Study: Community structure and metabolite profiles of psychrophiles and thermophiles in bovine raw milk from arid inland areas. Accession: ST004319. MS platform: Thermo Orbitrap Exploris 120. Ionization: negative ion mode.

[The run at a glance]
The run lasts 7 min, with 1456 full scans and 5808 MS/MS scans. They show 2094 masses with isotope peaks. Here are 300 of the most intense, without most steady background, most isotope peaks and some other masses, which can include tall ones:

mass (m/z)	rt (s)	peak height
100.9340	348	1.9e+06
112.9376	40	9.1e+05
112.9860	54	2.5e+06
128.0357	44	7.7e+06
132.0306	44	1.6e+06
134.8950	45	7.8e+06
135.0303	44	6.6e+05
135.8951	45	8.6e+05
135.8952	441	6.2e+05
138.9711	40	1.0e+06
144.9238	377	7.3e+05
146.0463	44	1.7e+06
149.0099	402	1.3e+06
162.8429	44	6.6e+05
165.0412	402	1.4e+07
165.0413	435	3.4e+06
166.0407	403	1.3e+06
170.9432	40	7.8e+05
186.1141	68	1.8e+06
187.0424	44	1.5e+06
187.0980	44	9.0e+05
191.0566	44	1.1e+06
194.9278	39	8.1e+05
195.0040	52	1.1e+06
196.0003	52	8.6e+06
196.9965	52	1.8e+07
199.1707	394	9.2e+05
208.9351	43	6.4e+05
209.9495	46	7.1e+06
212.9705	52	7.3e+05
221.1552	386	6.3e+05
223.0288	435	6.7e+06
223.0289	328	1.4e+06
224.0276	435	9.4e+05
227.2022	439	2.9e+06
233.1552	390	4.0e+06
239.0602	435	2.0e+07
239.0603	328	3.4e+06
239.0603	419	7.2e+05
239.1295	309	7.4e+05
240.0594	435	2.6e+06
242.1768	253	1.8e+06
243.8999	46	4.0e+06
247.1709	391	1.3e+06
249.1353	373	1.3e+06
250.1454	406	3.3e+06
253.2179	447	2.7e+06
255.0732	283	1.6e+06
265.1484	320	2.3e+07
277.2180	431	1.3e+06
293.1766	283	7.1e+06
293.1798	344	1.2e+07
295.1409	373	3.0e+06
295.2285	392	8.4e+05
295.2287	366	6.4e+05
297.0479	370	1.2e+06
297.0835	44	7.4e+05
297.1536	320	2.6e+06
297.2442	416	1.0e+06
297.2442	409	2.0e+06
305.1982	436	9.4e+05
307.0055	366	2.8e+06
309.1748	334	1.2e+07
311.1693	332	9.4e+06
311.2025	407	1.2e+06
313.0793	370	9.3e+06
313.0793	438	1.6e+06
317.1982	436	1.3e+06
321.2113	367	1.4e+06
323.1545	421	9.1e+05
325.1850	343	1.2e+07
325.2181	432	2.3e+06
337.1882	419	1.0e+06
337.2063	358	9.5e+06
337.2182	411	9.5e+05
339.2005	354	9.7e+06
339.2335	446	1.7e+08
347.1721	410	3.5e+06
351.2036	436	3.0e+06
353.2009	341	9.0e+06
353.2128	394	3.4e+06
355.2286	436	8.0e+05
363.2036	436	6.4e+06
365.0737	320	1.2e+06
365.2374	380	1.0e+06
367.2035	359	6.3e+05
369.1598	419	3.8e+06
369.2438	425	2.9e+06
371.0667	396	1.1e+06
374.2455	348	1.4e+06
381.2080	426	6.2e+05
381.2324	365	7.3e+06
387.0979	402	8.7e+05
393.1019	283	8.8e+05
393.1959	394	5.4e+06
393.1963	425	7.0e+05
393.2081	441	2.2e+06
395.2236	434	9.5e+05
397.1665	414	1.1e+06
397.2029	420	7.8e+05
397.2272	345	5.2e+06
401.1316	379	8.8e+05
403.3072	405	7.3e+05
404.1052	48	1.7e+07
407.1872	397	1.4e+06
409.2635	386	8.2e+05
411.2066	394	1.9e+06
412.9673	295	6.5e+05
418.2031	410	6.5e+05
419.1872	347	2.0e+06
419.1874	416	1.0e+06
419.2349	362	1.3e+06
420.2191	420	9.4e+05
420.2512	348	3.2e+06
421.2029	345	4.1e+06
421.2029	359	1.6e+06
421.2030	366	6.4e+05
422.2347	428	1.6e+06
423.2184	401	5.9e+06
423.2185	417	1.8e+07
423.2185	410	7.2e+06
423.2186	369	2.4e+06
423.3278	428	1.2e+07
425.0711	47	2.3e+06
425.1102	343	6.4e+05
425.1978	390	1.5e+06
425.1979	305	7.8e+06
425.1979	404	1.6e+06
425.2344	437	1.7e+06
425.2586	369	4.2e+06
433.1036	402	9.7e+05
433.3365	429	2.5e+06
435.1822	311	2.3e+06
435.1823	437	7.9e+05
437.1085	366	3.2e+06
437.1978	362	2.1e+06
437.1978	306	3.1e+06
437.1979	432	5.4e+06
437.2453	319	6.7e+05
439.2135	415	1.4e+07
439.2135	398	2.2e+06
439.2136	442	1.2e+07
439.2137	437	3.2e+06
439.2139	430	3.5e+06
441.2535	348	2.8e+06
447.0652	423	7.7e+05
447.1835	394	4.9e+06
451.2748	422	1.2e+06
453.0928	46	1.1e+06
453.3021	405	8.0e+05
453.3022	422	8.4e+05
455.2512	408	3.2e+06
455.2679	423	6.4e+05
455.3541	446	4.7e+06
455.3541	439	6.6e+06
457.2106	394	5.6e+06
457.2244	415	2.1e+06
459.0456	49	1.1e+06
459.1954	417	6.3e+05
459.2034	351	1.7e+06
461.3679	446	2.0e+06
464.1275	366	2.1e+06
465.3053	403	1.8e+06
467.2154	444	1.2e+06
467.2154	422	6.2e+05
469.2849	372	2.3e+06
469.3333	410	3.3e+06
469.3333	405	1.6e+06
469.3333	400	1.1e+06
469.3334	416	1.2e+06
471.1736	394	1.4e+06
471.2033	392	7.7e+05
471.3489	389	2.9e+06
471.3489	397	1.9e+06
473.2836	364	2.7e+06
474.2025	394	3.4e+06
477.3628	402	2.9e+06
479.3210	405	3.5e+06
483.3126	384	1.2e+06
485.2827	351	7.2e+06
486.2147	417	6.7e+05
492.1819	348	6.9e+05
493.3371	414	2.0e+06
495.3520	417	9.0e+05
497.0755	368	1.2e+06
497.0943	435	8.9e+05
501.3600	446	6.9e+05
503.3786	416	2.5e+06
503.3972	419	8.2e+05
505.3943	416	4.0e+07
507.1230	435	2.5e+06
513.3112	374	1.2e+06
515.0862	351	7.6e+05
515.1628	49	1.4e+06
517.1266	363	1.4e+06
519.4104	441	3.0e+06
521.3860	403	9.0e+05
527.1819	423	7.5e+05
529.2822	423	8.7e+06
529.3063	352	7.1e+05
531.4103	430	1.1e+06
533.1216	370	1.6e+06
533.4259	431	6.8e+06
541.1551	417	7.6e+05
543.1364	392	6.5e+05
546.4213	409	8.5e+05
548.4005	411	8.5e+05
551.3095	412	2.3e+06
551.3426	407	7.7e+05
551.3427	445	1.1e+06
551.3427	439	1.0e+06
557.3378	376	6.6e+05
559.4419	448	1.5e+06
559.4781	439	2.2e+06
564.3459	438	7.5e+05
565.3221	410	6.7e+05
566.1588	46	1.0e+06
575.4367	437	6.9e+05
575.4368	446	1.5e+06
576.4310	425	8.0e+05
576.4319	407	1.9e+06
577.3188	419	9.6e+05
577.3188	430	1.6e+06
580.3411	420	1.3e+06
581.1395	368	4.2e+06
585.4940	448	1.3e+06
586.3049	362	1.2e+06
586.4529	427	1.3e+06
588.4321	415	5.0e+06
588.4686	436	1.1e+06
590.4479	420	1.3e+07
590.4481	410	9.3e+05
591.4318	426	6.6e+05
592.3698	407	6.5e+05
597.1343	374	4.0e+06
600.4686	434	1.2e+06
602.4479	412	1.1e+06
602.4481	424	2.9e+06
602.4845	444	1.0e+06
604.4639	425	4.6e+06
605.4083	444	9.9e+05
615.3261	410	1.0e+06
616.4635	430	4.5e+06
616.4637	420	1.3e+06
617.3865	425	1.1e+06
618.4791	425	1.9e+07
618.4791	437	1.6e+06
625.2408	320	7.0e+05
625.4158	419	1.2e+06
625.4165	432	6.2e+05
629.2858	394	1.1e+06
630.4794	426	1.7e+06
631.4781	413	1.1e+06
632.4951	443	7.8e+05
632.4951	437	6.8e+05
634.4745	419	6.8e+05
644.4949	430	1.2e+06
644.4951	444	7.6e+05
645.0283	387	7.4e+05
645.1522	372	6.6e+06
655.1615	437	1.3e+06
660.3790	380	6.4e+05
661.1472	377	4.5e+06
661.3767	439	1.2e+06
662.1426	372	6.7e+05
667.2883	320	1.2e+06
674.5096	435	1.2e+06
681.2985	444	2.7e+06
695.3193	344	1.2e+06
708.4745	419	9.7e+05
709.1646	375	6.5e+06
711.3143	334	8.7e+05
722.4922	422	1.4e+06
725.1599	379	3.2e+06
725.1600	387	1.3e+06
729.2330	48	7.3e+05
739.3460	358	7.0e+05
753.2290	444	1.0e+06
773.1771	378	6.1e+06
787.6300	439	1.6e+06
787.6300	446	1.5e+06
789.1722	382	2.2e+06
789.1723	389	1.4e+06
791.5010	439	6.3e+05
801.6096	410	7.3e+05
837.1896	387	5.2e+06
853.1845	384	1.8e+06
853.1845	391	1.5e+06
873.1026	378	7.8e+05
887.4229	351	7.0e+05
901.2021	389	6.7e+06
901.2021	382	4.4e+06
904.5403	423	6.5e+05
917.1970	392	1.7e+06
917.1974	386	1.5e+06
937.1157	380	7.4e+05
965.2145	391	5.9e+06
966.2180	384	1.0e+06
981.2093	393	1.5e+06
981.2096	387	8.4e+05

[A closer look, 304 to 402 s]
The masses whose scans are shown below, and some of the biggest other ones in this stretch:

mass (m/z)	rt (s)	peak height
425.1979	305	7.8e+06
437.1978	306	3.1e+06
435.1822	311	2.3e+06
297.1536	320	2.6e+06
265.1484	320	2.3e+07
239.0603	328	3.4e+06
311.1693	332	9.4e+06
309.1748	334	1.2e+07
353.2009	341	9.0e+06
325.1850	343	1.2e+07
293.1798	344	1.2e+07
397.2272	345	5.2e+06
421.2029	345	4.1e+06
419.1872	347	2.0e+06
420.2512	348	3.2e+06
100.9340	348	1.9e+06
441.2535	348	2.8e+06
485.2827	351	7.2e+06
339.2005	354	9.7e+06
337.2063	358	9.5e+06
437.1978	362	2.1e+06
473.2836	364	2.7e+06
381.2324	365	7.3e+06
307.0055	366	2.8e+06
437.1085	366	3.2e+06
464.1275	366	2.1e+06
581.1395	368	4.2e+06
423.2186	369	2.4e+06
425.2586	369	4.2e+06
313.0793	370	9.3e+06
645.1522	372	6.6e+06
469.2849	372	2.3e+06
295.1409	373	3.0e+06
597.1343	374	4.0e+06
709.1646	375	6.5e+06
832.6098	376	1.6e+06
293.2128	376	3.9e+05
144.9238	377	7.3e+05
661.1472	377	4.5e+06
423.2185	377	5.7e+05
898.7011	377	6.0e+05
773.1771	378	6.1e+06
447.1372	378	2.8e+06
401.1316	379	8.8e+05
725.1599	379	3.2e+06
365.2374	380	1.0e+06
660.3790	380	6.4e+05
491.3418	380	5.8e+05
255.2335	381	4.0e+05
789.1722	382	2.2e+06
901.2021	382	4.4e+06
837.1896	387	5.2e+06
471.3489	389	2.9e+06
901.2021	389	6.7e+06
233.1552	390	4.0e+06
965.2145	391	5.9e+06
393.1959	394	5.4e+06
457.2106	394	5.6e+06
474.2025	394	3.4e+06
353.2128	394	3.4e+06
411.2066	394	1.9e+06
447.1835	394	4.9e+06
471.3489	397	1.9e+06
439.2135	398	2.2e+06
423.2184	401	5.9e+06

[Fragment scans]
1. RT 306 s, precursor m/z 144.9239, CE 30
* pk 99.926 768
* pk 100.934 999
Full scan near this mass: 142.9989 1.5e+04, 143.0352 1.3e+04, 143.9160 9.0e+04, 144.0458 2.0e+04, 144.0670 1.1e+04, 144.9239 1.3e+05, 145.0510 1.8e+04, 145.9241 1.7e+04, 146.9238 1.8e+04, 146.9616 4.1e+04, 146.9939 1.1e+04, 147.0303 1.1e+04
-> Likely inorganic or metal-containing ion. This scan alone may not settle the call.

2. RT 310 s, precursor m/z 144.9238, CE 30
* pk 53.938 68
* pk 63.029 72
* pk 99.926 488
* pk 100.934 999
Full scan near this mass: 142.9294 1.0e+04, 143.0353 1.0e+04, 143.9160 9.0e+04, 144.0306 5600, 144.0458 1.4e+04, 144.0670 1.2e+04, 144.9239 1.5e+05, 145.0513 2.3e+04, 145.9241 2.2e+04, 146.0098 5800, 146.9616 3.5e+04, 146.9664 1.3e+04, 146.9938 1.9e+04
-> Likely inorganic or metal-containing ion.

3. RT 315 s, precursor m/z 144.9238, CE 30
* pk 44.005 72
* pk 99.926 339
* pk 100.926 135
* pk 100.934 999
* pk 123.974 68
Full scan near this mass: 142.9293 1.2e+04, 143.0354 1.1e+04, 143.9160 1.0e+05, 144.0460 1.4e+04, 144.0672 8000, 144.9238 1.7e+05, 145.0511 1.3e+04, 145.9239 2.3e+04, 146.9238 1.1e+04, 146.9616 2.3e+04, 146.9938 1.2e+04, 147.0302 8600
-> Likely inorganic or metal-containing ion. This scan alone may not settle the call.

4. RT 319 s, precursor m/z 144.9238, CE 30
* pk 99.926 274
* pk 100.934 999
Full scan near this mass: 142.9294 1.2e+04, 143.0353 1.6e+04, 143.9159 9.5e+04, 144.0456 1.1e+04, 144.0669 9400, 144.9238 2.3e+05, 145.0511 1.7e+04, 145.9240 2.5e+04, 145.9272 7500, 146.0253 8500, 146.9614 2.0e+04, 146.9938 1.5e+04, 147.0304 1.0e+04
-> Likely inorganic or metal-containing ion. This scan alone may not settle the call.

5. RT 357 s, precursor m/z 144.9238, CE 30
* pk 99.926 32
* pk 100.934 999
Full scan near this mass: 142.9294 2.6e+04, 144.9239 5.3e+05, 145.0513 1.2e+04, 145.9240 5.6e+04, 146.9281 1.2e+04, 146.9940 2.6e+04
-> Likely inorganic or metal-containing ion. This scan alone may not settle the call.

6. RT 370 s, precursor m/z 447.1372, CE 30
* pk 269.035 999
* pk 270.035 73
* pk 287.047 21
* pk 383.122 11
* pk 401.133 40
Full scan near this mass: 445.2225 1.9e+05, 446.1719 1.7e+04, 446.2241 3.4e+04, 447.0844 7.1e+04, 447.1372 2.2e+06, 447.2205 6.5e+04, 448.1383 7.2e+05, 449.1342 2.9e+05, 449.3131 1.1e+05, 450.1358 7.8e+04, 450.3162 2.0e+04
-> Ranked ion formulas (unconfirmed): C25H20FN2O5-, score 0.52.

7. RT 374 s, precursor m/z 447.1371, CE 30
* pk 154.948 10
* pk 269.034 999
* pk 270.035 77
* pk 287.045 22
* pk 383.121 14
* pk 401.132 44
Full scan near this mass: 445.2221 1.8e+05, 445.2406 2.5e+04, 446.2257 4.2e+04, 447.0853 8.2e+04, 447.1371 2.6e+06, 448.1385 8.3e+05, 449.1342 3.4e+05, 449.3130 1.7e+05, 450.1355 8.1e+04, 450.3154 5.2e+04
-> Ranked ion formulas (unconfirmed): C16H23N4O11-, score 0.13; C19H28ClN2O6S-, score 0.10.

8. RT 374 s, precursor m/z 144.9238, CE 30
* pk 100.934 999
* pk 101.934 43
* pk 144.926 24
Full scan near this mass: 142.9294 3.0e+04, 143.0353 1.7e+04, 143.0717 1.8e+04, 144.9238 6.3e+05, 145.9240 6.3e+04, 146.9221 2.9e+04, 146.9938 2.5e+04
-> Likely inorganic or metal-containing ion. This scan alone may not settle the call.

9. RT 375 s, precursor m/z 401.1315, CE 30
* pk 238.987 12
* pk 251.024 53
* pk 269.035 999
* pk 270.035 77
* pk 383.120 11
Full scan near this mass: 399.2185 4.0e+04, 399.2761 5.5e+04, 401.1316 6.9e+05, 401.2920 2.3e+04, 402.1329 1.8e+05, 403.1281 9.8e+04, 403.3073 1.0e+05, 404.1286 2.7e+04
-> Ranked ion formulas (unconfirmed): C17H26N2O5PS-, score 0.83. The first would be C17H27N2O5PS as [M-H]-. If C17H26N2O5PS-: fragment formulas: 269.035 C10H10N2O5P-, 251.024 C10H8N2O4P-.

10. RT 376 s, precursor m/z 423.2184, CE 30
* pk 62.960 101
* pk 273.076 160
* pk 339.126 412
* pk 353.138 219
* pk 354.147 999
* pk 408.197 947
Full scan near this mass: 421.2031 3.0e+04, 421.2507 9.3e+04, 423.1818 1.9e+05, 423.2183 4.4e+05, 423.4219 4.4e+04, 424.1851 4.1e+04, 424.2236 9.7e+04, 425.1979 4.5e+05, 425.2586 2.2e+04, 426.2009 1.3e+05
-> Ranked ion formulas (unconfirmed): C26H31O5-, score 0.90. The first would be C26H32O5 as [M-H]-. If C26H31O5-: assigned product ions: 339.126 C20H19O5-, 273.076 C15H13O5-.

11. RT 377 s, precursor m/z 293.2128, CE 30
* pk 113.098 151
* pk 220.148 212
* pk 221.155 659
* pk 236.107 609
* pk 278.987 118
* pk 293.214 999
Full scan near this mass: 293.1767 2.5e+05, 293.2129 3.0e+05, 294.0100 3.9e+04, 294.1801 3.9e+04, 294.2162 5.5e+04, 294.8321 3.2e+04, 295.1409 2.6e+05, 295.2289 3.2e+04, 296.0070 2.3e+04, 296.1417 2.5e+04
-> Likely formula C18H30O3 ([M-H]-, ion C18H29O3-).
Annotated peaks:
- m/z 293.214 precursor
- m/z 221.155 C14H21O2-
- m/z 220.148 C14H20O2-•
- m/z 113.098 C7H13O-

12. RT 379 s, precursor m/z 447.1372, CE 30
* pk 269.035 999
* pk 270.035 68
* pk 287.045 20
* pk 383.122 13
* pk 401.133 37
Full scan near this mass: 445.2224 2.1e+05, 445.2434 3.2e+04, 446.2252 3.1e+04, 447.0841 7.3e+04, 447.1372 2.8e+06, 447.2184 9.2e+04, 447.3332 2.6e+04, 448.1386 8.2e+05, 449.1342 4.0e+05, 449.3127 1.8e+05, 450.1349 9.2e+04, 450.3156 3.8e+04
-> Ranked ion formulas (unconfirmed): C16H23N4O11-, score 0.41.

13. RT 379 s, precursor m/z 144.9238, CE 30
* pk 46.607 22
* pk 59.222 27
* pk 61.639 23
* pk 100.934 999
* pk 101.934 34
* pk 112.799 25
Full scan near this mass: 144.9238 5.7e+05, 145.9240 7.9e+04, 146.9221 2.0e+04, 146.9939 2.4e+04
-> Likely inorganic or metal-containing ion. This scan alone may not settle the call.

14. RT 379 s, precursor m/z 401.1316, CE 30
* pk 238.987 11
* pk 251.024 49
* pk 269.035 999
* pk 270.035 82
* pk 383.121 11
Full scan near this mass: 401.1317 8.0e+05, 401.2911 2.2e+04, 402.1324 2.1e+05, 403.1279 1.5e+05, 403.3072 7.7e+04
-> Ranked ion formulas (unconfirmed): C17H26N2O5PS-, score 0.79; C18H26ClN2O4S-, score 0.17. The first would be C17H27N2O5PS as [M-H]-. If C17H26N2O5PS-: fragment formulas: 269.035 C10H10N2O5P-, 251.024 C10H8N2O4P-.

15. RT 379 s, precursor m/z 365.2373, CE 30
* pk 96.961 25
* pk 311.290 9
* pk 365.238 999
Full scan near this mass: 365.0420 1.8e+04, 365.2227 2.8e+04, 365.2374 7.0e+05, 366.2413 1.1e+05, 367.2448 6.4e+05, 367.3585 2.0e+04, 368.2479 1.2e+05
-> Ion formula probably C18H37O5S-. This ion alone may not settle the call.
Annotated peaks:
- m/z 365.238 precursor
- m/z 96.961 HO4S-

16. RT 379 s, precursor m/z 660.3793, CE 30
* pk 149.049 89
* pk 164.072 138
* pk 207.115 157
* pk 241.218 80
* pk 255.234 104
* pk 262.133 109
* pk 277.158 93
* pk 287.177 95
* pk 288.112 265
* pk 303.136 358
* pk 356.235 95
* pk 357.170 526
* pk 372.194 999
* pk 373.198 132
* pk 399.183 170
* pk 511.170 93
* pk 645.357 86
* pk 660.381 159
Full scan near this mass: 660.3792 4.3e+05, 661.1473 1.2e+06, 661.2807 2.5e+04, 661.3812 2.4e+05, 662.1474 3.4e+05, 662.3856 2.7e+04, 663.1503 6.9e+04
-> Tentatively CCC(C)C1NC(=O)C2C(CCN2C(=O)C(CC(C)C)NC(=O)C(Cc2ccccc2)N(C)C)Oc2ccc(c(OC)c2)C=CNC1=O or a related isomer (C37H51N5O6, [M-H]-). Likely class: Carboxylic acids and derivatives. The spectrum may be mixed.
Annotated peaks:
- m/z 660.381 precursor
- m/z 372.194 C20H26N3O4-
- m/z 357.170 C19H23N3O4-•
- m/z 356.235 C21H30N3O2-
- m/z 303.136 C16H19N2O4-
- m/z 287.177 C17H23N2O2-
- m/z 262.133 C14H18N2O3-•
- m/z 255.234 C16H31O2-
- m/z 241.218 C15H29O2-
- m/z 207.115 C11H15N2O2-
- m/z 164.072 C9H10NO2-

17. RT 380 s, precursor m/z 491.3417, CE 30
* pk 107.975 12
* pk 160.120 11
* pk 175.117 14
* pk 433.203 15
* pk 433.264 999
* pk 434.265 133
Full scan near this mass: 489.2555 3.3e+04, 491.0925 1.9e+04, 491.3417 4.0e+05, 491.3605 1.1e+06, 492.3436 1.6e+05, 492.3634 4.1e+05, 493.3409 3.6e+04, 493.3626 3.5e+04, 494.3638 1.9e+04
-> Ranked ion formulas (unconfirmed): C26H51O6S-, score 0.11. The spectrum may be mixed.

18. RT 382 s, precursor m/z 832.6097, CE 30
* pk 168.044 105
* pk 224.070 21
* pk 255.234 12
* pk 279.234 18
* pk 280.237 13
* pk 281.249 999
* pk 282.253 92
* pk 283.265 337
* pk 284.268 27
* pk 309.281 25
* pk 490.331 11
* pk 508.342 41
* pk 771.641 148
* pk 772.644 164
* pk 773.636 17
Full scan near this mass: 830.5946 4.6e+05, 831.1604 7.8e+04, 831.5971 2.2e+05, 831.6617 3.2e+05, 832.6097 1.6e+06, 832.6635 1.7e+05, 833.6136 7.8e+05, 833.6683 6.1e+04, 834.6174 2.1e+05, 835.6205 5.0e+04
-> Lipid PC 36:1 (C44H86NO8P, [M+HCOO]-); chains and positions are not fixed.
Annotated peaks:
- m/z 508.342 C25H51NO7P-
- m/z 283.265 C18H35O2-
- m/z 281.249 C18H33O2-
- m/z 168.044 C4H11NO4P-

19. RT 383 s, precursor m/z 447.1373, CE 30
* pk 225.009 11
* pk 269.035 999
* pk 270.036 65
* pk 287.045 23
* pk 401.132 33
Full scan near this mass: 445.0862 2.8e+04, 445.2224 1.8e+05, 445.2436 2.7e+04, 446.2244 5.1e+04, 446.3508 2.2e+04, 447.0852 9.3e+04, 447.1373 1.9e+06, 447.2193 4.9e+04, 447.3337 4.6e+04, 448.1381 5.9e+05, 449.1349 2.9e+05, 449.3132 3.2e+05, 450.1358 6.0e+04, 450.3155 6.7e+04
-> Ranked ion formulas (unconfirmed): C19H28ClN2O6S-, score 0.09.

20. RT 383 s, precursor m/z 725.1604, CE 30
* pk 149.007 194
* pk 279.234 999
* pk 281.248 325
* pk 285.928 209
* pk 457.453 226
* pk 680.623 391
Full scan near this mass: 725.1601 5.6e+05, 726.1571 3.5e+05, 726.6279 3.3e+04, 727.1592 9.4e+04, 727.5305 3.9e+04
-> Ion formula probably C31H33O20-. This scan alone may not settle the call.

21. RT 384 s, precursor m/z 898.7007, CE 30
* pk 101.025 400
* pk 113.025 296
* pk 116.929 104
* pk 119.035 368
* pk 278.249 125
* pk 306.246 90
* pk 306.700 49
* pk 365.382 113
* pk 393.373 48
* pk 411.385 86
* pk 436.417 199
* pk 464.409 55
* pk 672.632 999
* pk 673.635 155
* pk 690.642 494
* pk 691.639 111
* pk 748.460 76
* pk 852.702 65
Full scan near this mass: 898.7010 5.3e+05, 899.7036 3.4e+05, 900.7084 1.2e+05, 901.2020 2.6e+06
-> The ion is C51H96NO11-. Likely class: Sphingolipids.
Annotated peaks:
- m/z 691.639 C48H83O2-
- m/z 690.642 C44H84NO4-
- m/z 672.632 C44H82NO3-
- m/z 436.417 C28H54NO2-
- m/z 411.385 C26H51O3-
- m/z 393.373 C26H49O2-
- m/z 306.246 C19H32NO2-
- m/z 278.249 C18H32NO-
- m/z 119.035 C4H7O4-
- m/z 113.025 C5H5O3-
- m/z 101.025 C4H5O3-

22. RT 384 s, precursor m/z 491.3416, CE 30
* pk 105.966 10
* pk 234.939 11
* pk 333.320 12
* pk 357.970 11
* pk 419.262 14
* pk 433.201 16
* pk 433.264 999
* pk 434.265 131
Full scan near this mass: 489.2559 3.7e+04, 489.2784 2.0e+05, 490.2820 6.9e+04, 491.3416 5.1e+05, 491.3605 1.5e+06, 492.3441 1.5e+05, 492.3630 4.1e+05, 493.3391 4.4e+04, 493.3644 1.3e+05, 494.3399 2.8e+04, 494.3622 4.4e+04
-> Ranked ion formulas (unconfirmed): C26H51O6S-, score 0.11. The spectrum may be mixed.

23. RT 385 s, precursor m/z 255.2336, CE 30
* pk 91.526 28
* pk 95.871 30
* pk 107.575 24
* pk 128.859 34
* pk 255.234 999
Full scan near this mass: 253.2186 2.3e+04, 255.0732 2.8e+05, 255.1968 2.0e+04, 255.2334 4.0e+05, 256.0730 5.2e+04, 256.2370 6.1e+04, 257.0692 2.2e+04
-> Ion formula probably C16H31O2-. This scan alone may not settle the call.

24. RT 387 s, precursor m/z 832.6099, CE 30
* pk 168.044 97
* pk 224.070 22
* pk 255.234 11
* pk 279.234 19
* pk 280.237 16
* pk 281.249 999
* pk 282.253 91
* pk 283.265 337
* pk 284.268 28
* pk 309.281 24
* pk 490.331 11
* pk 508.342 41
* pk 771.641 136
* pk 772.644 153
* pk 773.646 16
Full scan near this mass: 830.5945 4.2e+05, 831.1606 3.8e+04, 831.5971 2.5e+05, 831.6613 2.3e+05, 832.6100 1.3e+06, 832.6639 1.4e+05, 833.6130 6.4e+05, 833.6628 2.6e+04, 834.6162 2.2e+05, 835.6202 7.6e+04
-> Lipid PC 36:1 (C44H86NO8P, [M+HCOO]-); chains and positions are not fixed.
Annotated peaks:
- m/z 508.342 C25H51NO7P-
- m/z 283.265 C18H35O2-
- m/z 281.249 C18H33O2-
- m/z 168.044 C4H11NO4P-

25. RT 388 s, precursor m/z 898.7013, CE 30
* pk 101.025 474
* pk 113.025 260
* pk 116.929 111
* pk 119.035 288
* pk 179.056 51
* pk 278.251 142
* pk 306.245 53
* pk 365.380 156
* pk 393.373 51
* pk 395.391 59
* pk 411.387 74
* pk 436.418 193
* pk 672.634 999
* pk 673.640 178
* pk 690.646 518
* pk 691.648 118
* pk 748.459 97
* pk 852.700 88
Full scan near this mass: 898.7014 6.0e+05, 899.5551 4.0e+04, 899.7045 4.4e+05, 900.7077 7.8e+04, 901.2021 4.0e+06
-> The ion is C51H96NO11-. Likely class: Sphingolipids.
Annotated peaks:
- m/z 690.646 C44H84NO4-
- m/z 672.634 C44H82NO3-
- m/z 436.418 C28H54NO2-
- m/z 411.387 C26H51O3-
- m/z 395.391 C26H51O2-
- m/z 365.380 C25H49O-
- m/z 306.245 C19H32NO2-
- m/z 179.056 C6H11O6-
- m/z 119.035 C4H7O4-
- m/z 113.025 C5H5O3-
- m/z 101.025 C4H5O3-

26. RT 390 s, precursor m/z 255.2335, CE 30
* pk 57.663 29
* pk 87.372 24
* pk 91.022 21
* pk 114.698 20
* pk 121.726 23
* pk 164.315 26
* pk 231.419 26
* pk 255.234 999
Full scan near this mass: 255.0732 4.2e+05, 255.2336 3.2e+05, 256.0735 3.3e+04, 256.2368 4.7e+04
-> The ion is C16H31O2-. This scan alone may not settle the call. The spectrum may be mixed.

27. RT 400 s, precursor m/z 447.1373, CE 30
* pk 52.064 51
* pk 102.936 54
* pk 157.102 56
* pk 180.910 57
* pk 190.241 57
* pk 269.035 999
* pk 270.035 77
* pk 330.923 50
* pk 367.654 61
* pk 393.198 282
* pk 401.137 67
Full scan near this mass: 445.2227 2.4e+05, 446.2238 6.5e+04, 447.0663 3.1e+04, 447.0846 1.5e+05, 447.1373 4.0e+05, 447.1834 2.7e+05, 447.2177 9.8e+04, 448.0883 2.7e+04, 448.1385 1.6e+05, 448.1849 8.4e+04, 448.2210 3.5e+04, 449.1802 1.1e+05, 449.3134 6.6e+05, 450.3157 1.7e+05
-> Ranked ion formulas (unconfirmed): C16H23N4O11-, score 0.08. The spectrum may be mixed.

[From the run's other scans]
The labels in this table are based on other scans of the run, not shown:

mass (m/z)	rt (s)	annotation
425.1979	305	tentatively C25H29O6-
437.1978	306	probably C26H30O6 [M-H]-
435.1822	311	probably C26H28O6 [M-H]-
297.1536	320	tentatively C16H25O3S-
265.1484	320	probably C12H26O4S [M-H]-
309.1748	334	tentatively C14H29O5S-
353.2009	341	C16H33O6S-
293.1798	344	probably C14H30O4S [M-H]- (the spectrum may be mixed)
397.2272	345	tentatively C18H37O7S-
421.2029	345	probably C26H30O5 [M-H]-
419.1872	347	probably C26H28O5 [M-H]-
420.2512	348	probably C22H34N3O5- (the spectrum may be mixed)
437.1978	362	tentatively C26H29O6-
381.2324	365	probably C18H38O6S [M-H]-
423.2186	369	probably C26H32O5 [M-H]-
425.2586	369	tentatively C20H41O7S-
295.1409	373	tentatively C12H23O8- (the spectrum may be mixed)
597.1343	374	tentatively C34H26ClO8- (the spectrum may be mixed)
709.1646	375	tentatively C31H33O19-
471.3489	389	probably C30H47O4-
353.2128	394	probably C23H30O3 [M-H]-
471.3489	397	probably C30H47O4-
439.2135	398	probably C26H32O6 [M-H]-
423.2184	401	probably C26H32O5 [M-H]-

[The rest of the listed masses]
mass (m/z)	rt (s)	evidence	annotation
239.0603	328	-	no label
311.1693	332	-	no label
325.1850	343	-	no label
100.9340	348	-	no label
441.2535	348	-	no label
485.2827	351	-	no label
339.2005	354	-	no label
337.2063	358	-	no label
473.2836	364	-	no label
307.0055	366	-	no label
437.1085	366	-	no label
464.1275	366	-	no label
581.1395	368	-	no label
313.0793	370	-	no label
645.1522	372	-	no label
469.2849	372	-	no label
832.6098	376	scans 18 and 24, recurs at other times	PC 36:1, C44H86NO8P [M+HCOO]- (perhaps background, or a peak's tail)
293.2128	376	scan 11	probably C18H30O3 [M-H]-
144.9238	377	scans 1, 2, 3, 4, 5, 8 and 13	probably an inorganic or metal-containing ion
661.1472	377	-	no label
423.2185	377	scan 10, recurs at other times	no label (perhaps background, or a peak's tail)
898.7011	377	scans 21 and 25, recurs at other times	C51H96NO11- (perhaps background, or a peak's tail)
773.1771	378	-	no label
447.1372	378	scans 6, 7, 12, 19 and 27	no label
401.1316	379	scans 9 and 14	no label
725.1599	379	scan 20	tentatively C31H33O20-
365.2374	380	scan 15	tentatively C18H37O5S-
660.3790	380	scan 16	tentatively CCC(C)C1NC(=O)C2C(CCN2C(=O)C(CC(C)C)NC(=O)C(Cc2ccccc2)N(C)C)Oc2ccc(c(OC)c2)C=CNC1=O or an isomer, C37H51N5O6 [M-H]- (the spectrum may be mixed)
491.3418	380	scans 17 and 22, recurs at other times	no label (perhaps background, or a peak's tail)
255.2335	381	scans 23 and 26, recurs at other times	tentatively C16H31O2- (perhaps background, or a peak's tail)
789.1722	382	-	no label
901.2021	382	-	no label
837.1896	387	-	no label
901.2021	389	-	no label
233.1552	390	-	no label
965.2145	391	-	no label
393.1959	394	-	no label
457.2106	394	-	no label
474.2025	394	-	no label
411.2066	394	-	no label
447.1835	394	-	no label